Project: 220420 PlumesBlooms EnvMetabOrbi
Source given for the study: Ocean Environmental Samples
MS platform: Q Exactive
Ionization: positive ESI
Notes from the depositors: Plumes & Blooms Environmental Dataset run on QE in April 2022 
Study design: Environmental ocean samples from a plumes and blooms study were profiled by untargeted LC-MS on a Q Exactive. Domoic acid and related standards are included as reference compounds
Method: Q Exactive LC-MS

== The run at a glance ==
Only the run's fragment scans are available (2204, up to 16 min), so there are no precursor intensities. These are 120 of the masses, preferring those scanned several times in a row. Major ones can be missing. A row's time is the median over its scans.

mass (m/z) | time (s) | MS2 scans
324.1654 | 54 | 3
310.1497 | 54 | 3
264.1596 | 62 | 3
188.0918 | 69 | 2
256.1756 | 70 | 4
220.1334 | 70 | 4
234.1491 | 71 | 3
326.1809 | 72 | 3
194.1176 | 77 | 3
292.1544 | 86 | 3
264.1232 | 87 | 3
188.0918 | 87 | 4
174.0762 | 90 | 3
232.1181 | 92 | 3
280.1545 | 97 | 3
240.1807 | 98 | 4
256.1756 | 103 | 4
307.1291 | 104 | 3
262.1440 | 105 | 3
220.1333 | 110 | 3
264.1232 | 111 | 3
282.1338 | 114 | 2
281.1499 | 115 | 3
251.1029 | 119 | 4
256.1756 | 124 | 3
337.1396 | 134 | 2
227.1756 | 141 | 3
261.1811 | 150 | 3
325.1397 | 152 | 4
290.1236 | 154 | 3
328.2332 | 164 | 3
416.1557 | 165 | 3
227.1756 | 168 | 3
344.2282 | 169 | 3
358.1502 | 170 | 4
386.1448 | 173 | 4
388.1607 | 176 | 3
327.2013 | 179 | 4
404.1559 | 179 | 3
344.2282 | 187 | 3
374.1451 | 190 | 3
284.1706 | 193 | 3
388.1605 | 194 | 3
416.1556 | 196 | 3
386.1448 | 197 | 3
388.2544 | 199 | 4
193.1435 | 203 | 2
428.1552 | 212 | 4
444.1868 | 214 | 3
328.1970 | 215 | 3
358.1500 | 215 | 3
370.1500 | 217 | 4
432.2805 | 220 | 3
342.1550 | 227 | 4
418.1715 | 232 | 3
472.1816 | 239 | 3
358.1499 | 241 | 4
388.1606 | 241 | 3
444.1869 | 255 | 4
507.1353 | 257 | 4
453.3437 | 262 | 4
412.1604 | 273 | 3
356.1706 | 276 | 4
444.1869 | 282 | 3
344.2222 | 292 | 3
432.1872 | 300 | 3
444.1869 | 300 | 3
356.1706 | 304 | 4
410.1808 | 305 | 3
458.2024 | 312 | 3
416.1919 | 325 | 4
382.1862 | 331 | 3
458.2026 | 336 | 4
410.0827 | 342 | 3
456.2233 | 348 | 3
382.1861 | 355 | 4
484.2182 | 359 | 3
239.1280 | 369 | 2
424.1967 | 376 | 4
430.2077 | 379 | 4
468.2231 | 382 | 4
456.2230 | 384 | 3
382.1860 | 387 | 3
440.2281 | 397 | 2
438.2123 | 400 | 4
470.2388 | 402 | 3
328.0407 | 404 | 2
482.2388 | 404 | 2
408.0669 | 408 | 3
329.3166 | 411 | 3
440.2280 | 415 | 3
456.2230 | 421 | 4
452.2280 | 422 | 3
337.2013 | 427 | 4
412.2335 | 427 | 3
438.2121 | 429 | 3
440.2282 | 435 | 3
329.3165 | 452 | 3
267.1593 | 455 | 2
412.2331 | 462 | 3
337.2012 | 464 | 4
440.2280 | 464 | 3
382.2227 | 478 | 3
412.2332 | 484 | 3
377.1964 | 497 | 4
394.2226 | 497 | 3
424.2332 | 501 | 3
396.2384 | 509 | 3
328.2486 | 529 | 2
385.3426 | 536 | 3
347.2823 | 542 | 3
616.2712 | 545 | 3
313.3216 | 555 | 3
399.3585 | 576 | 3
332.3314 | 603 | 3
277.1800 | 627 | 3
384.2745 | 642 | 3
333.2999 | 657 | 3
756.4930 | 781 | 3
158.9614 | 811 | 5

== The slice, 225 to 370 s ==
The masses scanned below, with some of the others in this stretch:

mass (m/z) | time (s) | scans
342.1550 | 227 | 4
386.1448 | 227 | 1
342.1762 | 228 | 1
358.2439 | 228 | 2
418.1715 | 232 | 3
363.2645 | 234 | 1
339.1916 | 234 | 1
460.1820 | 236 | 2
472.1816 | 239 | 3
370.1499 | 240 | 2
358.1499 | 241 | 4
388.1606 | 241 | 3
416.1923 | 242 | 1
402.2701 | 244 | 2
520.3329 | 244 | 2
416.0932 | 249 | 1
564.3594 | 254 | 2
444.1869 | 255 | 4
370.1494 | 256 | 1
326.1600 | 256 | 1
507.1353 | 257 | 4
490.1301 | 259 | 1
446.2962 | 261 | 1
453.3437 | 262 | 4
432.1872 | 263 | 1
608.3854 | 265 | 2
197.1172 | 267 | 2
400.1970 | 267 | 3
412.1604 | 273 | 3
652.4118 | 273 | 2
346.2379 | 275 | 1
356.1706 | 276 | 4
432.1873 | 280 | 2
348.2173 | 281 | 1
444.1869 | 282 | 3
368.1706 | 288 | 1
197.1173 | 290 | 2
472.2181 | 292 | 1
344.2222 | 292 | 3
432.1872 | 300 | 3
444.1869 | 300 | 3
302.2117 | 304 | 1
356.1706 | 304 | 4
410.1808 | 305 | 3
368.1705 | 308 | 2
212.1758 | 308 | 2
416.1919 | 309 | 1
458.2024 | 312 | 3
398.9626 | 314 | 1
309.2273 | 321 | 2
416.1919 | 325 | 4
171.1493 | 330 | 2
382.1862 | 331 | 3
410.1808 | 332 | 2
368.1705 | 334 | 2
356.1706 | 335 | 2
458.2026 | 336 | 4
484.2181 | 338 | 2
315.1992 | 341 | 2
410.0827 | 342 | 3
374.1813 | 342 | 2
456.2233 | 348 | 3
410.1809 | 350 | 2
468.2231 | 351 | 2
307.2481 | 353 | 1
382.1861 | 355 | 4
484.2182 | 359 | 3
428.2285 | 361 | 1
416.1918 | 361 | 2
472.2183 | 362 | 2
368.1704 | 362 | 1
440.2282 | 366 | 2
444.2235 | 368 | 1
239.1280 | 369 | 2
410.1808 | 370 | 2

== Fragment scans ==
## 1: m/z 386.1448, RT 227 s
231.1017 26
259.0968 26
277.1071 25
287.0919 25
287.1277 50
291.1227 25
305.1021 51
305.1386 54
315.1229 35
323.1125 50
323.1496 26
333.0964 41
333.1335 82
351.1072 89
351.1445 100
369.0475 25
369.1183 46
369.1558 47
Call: Likely formula C17H20O9 ([M+NH4]+, ion C17H24NO9+). (p = 0.95).
Annotated peaks: 369.1183 C17H21O9+ (loss of NH3) | 351.1072 C17H19O8+ (loss of H2O + NH3) | 333.0964 C17H17O7+ (loss of 2 H2O + NH3) | 323.1125 C16H19O7+ (loss of CH5NO2) | 305.1021 C16H17O6+ | 291.1227 C16H19O5+ (loss of CH5NO4) | 287.0919 C16H15O5+ | 277.1071 C15H17O5+ | 259.0968 C15H15O4+ | 231.1017 C14H15O3+

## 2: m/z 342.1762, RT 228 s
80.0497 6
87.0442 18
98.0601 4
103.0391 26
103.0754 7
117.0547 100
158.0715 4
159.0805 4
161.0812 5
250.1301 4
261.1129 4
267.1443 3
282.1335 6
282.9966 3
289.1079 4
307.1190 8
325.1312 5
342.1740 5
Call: [M+NH4]+ of C13H24O9; a weak lead is COC(=O)COCCOCCOCCOCCOCC(=O)O or something close to it. (p = 0.50). Likely class: Carboxylic acids and derivatives.
Structure candidates for C13H24O9 [M+NH4]+, most likely first: COC(=O)COCCOCCOCCOCCOCC(=O)O: 24% | none of these: 76%
Annotated peaks: 342.1740 C13H28NO9+ precursor | 161.0812 C7H13O4+ | 159.0805 C11H11O+ | 117.0547 C5H9O3+ | 103.0754 C5H11O2+ | 103.0391 C4H7O3+ | 87.0442 C4H7O2+

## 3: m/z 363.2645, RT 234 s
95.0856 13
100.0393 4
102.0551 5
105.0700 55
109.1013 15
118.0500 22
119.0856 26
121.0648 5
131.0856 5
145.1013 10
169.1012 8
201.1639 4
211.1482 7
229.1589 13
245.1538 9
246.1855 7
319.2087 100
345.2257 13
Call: Tentative composition C21H35N2O3+. (p = 0.78).
Annotated peaks: 246.1855 C16H24NO+ | 245.1538 C16H21O2+ | 229.1589 C16H21O+ | 201.1639 C15H21+ | 169.1012 C13H13+ | 145.1013 C11H13+ | 131.0856 C10H11+ | 121.0648 C8H9O+ | 119.0856 C9H11+ | 118.0500 C4H8NO3+ | 109.1013 C8H13+ | 105.0700 C8H9+ | 102.0551 C4H8NO2+ | 95.0856 C7H11+

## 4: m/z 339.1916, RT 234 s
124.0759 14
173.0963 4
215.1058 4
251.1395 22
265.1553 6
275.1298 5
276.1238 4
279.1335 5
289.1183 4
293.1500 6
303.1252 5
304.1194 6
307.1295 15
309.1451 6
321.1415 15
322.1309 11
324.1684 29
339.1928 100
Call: Tentative composition C17H27N2O5+. A better scan would help confirm this. (p = 0.77).
Annotated peaks: 339.1928 C17H27N2O5+ precursor | 324.1684 C16H24N2O5+• | 309.1451 C15H21N2O5+ (loss of C2H6) | 293.1500 C15H21N2O4+ (loss of C2H6O) | 279.1335 C14H19N2O4+ (loss of C3H8O) | 276.1238 C15H18NO4+ | 265.1553 C14H21N2O3+ (loss of C3H6O2) | 251.1395 C13H19N2O3+ (loss of C4H8O2) | 173.0963 C12H13O+ | 124.0759 C7H10NO+

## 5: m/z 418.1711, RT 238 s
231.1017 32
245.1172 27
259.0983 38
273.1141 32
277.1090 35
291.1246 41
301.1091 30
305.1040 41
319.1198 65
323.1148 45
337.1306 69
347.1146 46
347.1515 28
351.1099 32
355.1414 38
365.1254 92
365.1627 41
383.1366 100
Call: Composition C18H28NO10+; not identified further. A better scan would help confirm this.

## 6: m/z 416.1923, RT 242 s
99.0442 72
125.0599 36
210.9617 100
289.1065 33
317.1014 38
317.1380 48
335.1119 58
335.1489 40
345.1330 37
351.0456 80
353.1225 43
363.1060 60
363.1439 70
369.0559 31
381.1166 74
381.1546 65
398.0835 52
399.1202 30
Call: Neutral losses: H2O + NH3 to 381.1546. Small ions: 125.0599 C7H9O2+, 99.0442 C5H7O2+. No confident formula. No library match.

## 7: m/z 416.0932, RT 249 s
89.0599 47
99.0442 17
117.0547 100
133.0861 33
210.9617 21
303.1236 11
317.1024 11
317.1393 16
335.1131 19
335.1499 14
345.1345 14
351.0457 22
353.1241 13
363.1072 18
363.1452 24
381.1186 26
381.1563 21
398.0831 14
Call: Neutral losses: H2O to 398.0831. Small ions: 133.0861 C6H13O3+, 117.0547 C5H9O3+, 99.0442 C5H7O2+, 89.0599 C4H9O2+. Possible markers: 133.0861 (polyethylene glycol unit), 89.0599 (polyethylene glycol unit). No confident formula. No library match.

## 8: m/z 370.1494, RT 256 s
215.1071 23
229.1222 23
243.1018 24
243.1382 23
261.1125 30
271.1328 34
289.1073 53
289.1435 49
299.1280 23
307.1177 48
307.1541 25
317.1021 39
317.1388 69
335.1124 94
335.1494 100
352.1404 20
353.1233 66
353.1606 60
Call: Composition C17H24NO8+; not identified further. (p = 0.99).
Annotated peaks: 353.1233 C17H21O8+ (loss of NH3) | 352.1404 C17H22NO7+ (loss of H2O) | 335.1124 C17H19O7+ (loss of H2O + NH3) | 317.1021 C17H17O6+ (loss of 2 H2O + NH3) | 307.1177 C16H19O6+ (loss of CH5NO2) | 289.1073 C16H17O5+ | 261.1125 C15H17O4+ | 243.1382 C16H19O2+ | 243.1018 C15H15O3+ | 229.1222 C15H17O2+ | 215.1071 C14H15O2+

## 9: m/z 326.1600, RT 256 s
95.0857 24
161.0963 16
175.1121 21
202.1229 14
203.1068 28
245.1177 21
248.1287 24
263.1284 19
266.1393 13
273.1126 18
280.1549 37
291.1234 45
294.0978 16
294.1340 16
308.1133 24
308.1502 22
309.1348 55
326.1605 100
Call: Composition C16H24NO6+; not identified further. (p = 1.00).
Annotated peaks: 326.1605 C16H24NO6+ precursor | 308.1502 C16H22NO5+ (loss of H2O) | 294.1340 C15H20NO5+ (loss of CH4O) | 291.1234 C16H19O5+ (loss of H2O + NH3) | 280.1549 C15H22NO4+ (loss of CH2O2) | 273.1126 C16H17O4+ (loss of 2 H2O + NH3) | 266.1393 C14H20NO4+ (loss of C2H4O2) | 263.1284 C15H19O4+ (loss of CH5NO2) | 248.1287 C14H18NO3+ (loss of C2H6O3) | 245.1177 C15H17O3+ | 203.1068 C13H15O2+ | 202.1229 C13H16NO+ | 175.1121 C12H15O+ | 161.0963 C11H13O+ | 95.0857 C7H11+

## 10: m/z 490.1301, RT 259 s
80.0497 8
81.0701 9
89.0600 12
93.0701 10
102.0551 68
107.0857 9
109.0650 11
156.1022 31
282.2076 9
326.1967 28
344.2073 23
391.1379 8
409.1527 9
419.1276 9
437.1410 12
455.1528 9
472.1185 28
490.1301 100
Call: Small ions: 156.1022 C8H14NO2+, 109.0650 C7H9O+, 107.0857 C8H11+, 102.0551 C4H8NO2+, 93.0701 C7H9+, 89.0600 C4H9O2+, 81.0701 C6H9+, 80.0497 C5H6N+. Possible markers: 89.0600 (polyethylene glycol unit). No confident formula. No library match.

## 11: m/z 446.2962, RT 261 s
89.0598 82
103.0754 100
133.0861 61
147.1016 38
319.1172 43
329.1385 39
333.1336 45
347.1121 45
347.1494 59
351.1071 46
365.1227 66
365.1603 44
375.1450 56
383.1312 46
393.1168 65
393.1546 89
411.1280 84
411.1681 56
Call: Likely formula C19H40O10 ([M+NH4]+, ion C19H44NO10+). Much of the strong signal is not assigned to this ion.

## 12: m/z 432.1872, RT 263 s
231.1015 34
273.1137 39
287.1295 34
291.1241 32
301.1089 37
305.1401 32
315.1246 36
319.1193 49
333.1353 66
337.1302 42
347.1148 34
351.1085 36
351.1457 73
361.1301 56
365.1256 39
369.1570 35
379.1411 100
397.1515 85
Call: Composition C19H30NO10+; not identified further. A better scan would help confirm this.

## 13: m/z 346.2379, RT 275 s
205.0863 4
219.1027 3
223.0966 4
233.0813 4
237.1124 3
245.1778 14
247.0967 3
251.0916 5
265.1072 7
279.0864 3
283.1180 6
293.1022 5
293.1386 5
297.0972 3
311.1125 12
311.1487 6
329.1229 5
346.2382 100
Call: Composition C21H32NO3+; not identified further. A better scan would help confirm this.

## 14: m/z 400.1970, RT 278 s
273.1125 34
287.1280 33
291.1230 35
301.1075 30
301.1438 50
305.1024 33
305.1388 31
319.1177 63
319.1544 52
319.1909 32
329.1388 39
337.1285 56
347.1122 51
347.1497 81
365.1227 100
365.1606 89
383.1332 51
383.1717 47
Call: Likely formula C19H26O8 ([M+NH4]+, ion C19H30NO8+). (p = 0.94).
Annotated peaks: 383.1717 C19H27O8+ (loss of NH3) | 365.1606 C19H25O7+ (loss of H2O + NH3) | 347.1497 C19H23O6+ (loss of 2 H2O + NH3) | 337.1285 C17H21O7+ | 329.1388 C19H21O5+ | 319.1544 C18H23O5+ | 319.1177 C17H19O6+ | 305.1388 C17H21O5+ | 305.1024 C16H17O6+ | 301.1438 C18H21O4+ | 301.1075 C17H17O5+ | 291.1230 C16H19O5+ | 287.1280 C17H19O4+ | 273.1125 C16H17O4+

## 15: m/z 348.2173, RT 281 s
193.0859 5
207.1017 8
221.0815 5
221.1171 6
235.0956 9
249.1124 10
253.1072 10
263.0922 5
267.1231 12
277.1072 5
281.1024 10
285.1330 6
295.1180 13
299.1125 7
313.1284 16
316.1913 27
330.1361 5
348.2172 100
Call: Likely formula C20H29NO4 ([M+H]+, ion C20H30NO4+). (p = 0.74).
Annotated peaks: 348.2172 C20H30NO4+ precursor | 316.1913 C19H26NO3+ (loss of CH4O) | 249.1124 C14H17O4+ (loss of C6H13N) | 221.1171 C13H17O3+ | 221.0815 C12H13O4+ | 207.1017 C12H15O3+ | 193.0859 C11H13O3+

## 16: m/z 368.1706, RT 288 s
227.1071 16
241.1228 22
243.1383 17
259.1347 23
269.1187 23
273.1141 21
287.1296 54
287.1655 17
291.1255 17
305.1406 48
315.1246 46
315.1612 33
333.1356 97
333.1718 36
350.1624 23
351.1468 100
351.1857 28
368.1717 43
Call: Composition C18H26NO7+; not identified further. This ion alone may not settle the call.

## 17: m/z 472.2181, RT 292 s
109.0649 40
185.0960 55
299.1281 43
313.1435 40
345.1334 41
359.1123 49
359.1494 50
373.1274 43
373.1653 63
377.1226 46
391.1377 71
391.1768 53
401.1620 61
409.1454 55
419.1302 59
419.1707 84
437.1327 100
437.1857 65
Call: Likely formula C22H30O10 ([M+NH4]+, ion C22H34NO10+). (p = 0.89).
Annotated peaks: 419.1707 C22H27O8+ (loss of 2 H2O + NH3) | 377.1226 C19H21O8+ | 373.1653 C21H25O6+ | 373.1274 C20H21O7+ | 359.1494 C20H23O6+ | 359.1123 C19H19O7+ | 345.1334 C19H21O6+ | 313.1435 C19H21O4+ | 185.0960 C13H13O+ | 109.0649 C7H9O+

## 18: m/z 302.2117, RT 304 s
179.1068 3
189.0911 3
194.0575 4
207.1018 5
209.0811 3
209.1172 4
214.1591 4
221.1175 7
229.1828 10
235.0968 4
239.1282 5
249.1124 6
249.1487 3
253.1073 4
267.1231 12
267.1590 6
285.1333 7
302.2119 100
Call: No confident formula. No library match.

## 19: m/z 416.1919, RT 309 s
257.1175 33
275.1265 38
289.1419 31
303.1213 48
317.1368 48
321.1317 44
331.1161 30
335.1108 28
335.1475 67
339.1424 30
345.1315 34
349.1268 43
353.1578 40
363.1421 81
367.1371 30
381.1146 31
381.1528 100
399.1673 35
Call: Tentative composition C19H30NO9+. This ion alone may not settle the call.

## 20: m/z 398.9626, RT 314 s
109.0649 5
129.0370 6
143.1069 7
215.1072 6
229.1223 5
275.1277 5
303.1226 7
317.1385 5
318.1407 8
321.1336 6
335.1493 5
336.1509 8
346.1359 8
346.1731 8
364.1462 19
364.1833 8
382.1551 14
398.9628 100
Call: Small ions: 143.1069 C8H15O2+, 109.0649 C7H9O+. No confident formula. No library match.

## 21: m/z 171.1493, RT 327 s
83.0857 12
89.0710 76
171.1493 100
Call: Likely formula C9H18N2O ([M+H]+, ion C9H19N2O+). (p = 0.93).
Structure candidates for C9H18N2O [M+H]+, most likely first: 2-amino-N-cyclohexylpropanamide, CC(N)C(=O)NC1CCCCC1: 8% | 2-(methylamino)-N-(1-methylcyclopentyl)acetamide, CNCC(=O)NC1(C)CCCC1: 4% | 1-Cyclohexyl-3-ethylurea, CCNC(=O)NC1CCCCC1: 4% | none of these: 84%
Annotated peaks: 171.1493 C9H19N2O+ precursor | 89.0710 C3H9N2O+ (loss of C6H10) | 83.0857 C6H11+ (loss of C3H8N2O)

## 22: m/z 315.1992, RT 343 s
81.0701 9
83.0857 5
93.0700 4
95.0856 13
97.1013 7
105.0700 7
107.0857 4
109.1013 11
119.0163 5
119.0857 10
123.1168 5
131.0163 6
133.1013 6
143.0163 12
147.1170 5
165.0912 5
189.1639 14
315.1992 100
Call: Formula candidates: C17H31O3S+, score 0.53. Under C17H31O3S+: peaks explained: 189.1639 C14H21+, 165.0912 C10H13O2+, 147.1170 C11H15+, 143.0163 C6H7O2S+, 133.1013 C10H13+, 131.0163 C5H7O2S+, 123.1168 C9H15+, 119.0857 C9H11+, 119.0163 C4H7O2S+, 109.1013 C8H13+, 107.0857 C8H11+, 105.0700 C8H9+, 97.1013 C7H13+, 95.0856 C7H11+, 93.0700 C7H9+, 83.0857 C6H11+, 81.0701 C6H9+. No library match.

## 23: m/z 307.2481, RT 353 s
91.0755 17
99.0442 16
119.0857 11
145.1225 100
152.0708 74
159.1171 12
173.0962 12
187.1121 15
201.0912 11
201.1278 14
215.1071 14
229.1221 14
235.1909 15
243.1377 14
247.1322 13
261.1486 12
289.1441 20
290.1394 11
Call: Tentative composition C16H35O5+. A better scan would help confirm this. Much of the strong signal is not assigned to this ion.

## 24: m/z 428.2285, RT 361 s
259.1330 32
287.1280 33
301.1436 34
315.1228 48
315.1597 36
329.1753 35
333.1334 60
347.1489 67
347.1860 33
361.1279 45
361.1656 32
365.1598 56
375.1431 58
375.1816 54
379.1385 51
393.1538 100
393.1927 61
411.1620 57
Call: Likely formula C21H30O8 ([M+NH4]+, ion C21H34NO8+). (p = 0.96).
Annotated peaks: 375.1816 C21H27O6+ (loss of 2 H2O + NH3) | 365.1598 C19H25O7+ | 361.1656 C20H25O6+ | 347.1860 C20H27O5+ | 347.1489 C19H23O6+ | 333.1334 C18H21O6+ | 329.1753 C20H25O4+ | 315.1597 C19H23O4+ | 315.1228 C18H19O5+ | 301.1436 C18H21O4+

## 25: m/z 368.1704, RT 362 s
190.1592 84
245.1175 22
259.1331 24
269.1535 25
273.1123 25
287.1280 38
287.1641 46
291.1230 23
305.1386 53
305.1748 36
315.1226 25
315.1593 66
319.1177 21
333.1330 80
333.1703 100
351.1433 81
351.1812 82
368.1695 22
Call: Composition C18H26NO7+; not identified further. (p = 1.00).
Annotated peaks: 368.1695 C18H26NO7+ precursor | 351.1433 C18H23O7+ (loss of NH3) | 333.1330 C18H21O6+ (loss of H2O + NH3) | 319.1177 C17H19O6+ | 315.1226 C18H19O5+ (loss of 2 H2O + NH3) | 305.1386 C17H21O5+ (loss of CH5NO2) | 291.1230 C16H19O5+ (loss of C2H7NO2) | 287.1280 C17H19O4+ | 273.1123 C16H17O4+ | 259.1331 C16H19O3+ | 245.1175 C15H17O3+ | 190.1592 C13H20N+

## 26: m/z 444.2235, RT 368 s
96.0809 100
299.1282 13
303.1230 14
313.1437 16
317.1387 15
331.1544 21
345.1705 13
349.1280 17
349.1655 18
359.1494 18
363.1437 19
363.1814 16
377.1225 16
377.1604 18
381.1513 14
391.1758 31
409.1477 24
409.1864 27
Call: Tentative composition C21H34NO9+. (p = 0.84).
Annotated peaks: 409.1864 C21H29O8+ (loss of H2O + NH3) | 391.1758 C21H27O7+ (loss of 2 H2O + NH3) | 377.1604 C20H25O7+ | 363.1814 C20H27O6+ | 363.1437 C19H23O7+ | 359.1494 C20H23O6+ | 349.1655 C19H25O6+ | 349.1280 C18H21O7+ | 345.1705 C20H25O5+ | 331.1544 C19H23O5+ | 317.1387 C18H21O5+ | 313.1437 C19H21O4+ | 299.1282 C18H19O4+

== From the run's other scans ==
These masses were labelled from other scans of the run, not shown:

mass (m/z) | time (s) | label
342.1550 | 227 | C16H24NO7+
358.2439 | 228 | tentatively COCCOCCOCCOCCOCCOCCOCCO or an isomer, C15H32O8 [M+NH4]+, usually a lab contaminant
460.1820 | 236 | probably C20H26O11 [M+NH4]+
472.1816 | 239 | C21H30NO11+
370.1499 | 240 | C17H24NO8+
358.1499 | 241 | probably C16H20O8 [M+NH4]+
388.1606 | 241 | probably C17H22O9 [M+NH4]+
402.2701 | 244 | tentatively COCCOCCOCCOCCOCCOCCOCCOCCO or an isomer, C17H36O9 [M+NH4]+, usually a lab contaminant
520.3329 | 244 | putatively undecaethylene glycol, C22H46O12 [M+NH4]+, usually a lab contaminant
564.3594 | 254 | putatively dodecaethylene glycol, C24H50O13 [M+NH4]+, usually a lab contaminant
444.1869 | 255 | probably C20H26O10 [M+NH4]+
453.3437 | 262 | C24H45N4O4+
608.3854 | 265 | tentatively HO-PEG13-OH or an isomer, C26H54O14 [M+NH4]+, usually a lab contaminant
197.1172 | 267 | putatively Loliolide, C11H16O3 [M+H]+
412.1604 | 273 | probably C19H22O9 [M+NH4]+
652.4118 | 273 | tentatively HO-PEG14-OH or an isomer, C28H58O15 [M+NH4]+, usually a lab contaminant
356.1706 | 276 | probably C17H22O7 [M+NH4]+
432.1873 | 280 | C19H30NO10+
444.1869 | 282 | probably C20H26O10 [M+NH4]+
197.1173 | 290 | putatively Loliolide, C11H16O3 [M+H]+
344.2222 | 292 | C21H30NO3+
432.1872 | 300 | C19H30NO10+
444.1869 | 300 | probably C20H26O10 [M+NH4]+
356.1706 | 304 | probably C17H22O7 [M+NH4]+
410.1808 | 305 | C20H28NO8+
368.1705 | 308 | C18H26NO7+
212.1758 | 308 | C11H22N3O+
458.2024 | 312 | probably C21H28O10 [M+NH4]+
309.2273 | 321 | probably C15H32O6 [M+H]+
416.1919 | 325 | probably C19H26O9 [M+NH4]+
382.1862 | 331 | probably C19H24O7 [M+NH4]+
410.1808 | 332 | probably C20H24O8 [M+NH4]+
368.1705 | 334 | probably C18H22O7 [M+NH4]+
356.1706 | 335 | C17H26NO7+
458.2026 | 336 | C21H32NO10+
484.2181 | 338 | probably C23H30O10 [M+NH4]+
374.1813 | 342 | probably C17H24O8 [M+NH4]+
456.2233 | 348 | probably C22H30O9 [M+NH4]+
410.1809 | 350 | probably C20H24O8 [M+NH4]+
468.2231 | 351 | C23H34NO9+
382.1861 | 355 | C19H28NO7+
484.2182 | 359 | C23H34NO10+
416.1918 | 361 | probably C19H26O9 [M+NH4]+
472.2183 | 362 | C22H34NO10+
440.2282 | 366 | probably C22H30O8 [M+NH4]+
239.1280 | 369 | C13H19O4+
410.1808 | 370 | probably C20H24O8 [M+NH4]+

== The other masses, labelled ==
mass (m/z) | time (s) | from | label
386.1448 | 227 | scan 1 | probably C17H20O9 [M+NH4]+
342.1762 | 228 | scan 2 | tentatively COC(=O)COCCOCCOCCOCCOCC(=O)O or an isomer, C13H24O9 [M+NH4]+, usually a lab contaminant
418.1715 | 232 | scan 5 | probably C18H28NO10+
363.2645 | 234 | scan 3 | tentatively C21H35N2O3+
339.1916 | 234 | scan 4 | tentatively C17H27N2O5+
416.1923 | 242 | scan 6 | no label
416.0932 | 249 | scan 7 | no label
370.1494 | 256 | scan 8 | C17H24NO8+
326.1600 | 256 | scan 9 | C16H24NO6+
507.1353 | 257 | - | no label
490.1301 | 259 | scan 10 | no label
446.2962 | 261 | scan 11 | probably C19H40O10 [M+NH4]+ (the spectrum may be mixed)
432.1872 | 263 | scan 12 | probably C19H30NO10+
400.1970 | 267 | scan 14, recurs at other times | probably C19H26O8 [M+NH4]+ (perhaps background, or a peak's tail)
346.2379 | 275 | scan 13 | probably C21H32NO3+
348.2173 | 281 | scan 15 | probably C20H29NO4 [M+H]+
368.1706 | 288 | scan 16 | probably C18H26NO7+
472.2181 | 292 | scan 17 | probably C22H30O10 [M+NH4]+
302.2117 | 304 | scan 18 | no label
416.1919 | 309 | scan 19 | tentatively C19H30NO9+
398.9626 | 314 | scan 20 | no label
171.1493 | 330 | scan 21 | probably C9H18N2O [M+H]+
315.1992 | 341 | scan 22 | no label
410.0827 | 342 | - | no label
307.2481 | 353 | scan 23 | tentatively C16H35O5+ (the spectrum may be mixed)
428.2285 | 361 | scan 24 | probably C21H30O8 [M+NH4]+
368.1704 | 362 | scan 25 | C18H26NO7+
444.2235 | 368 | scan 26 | tentatively C21H34NO9+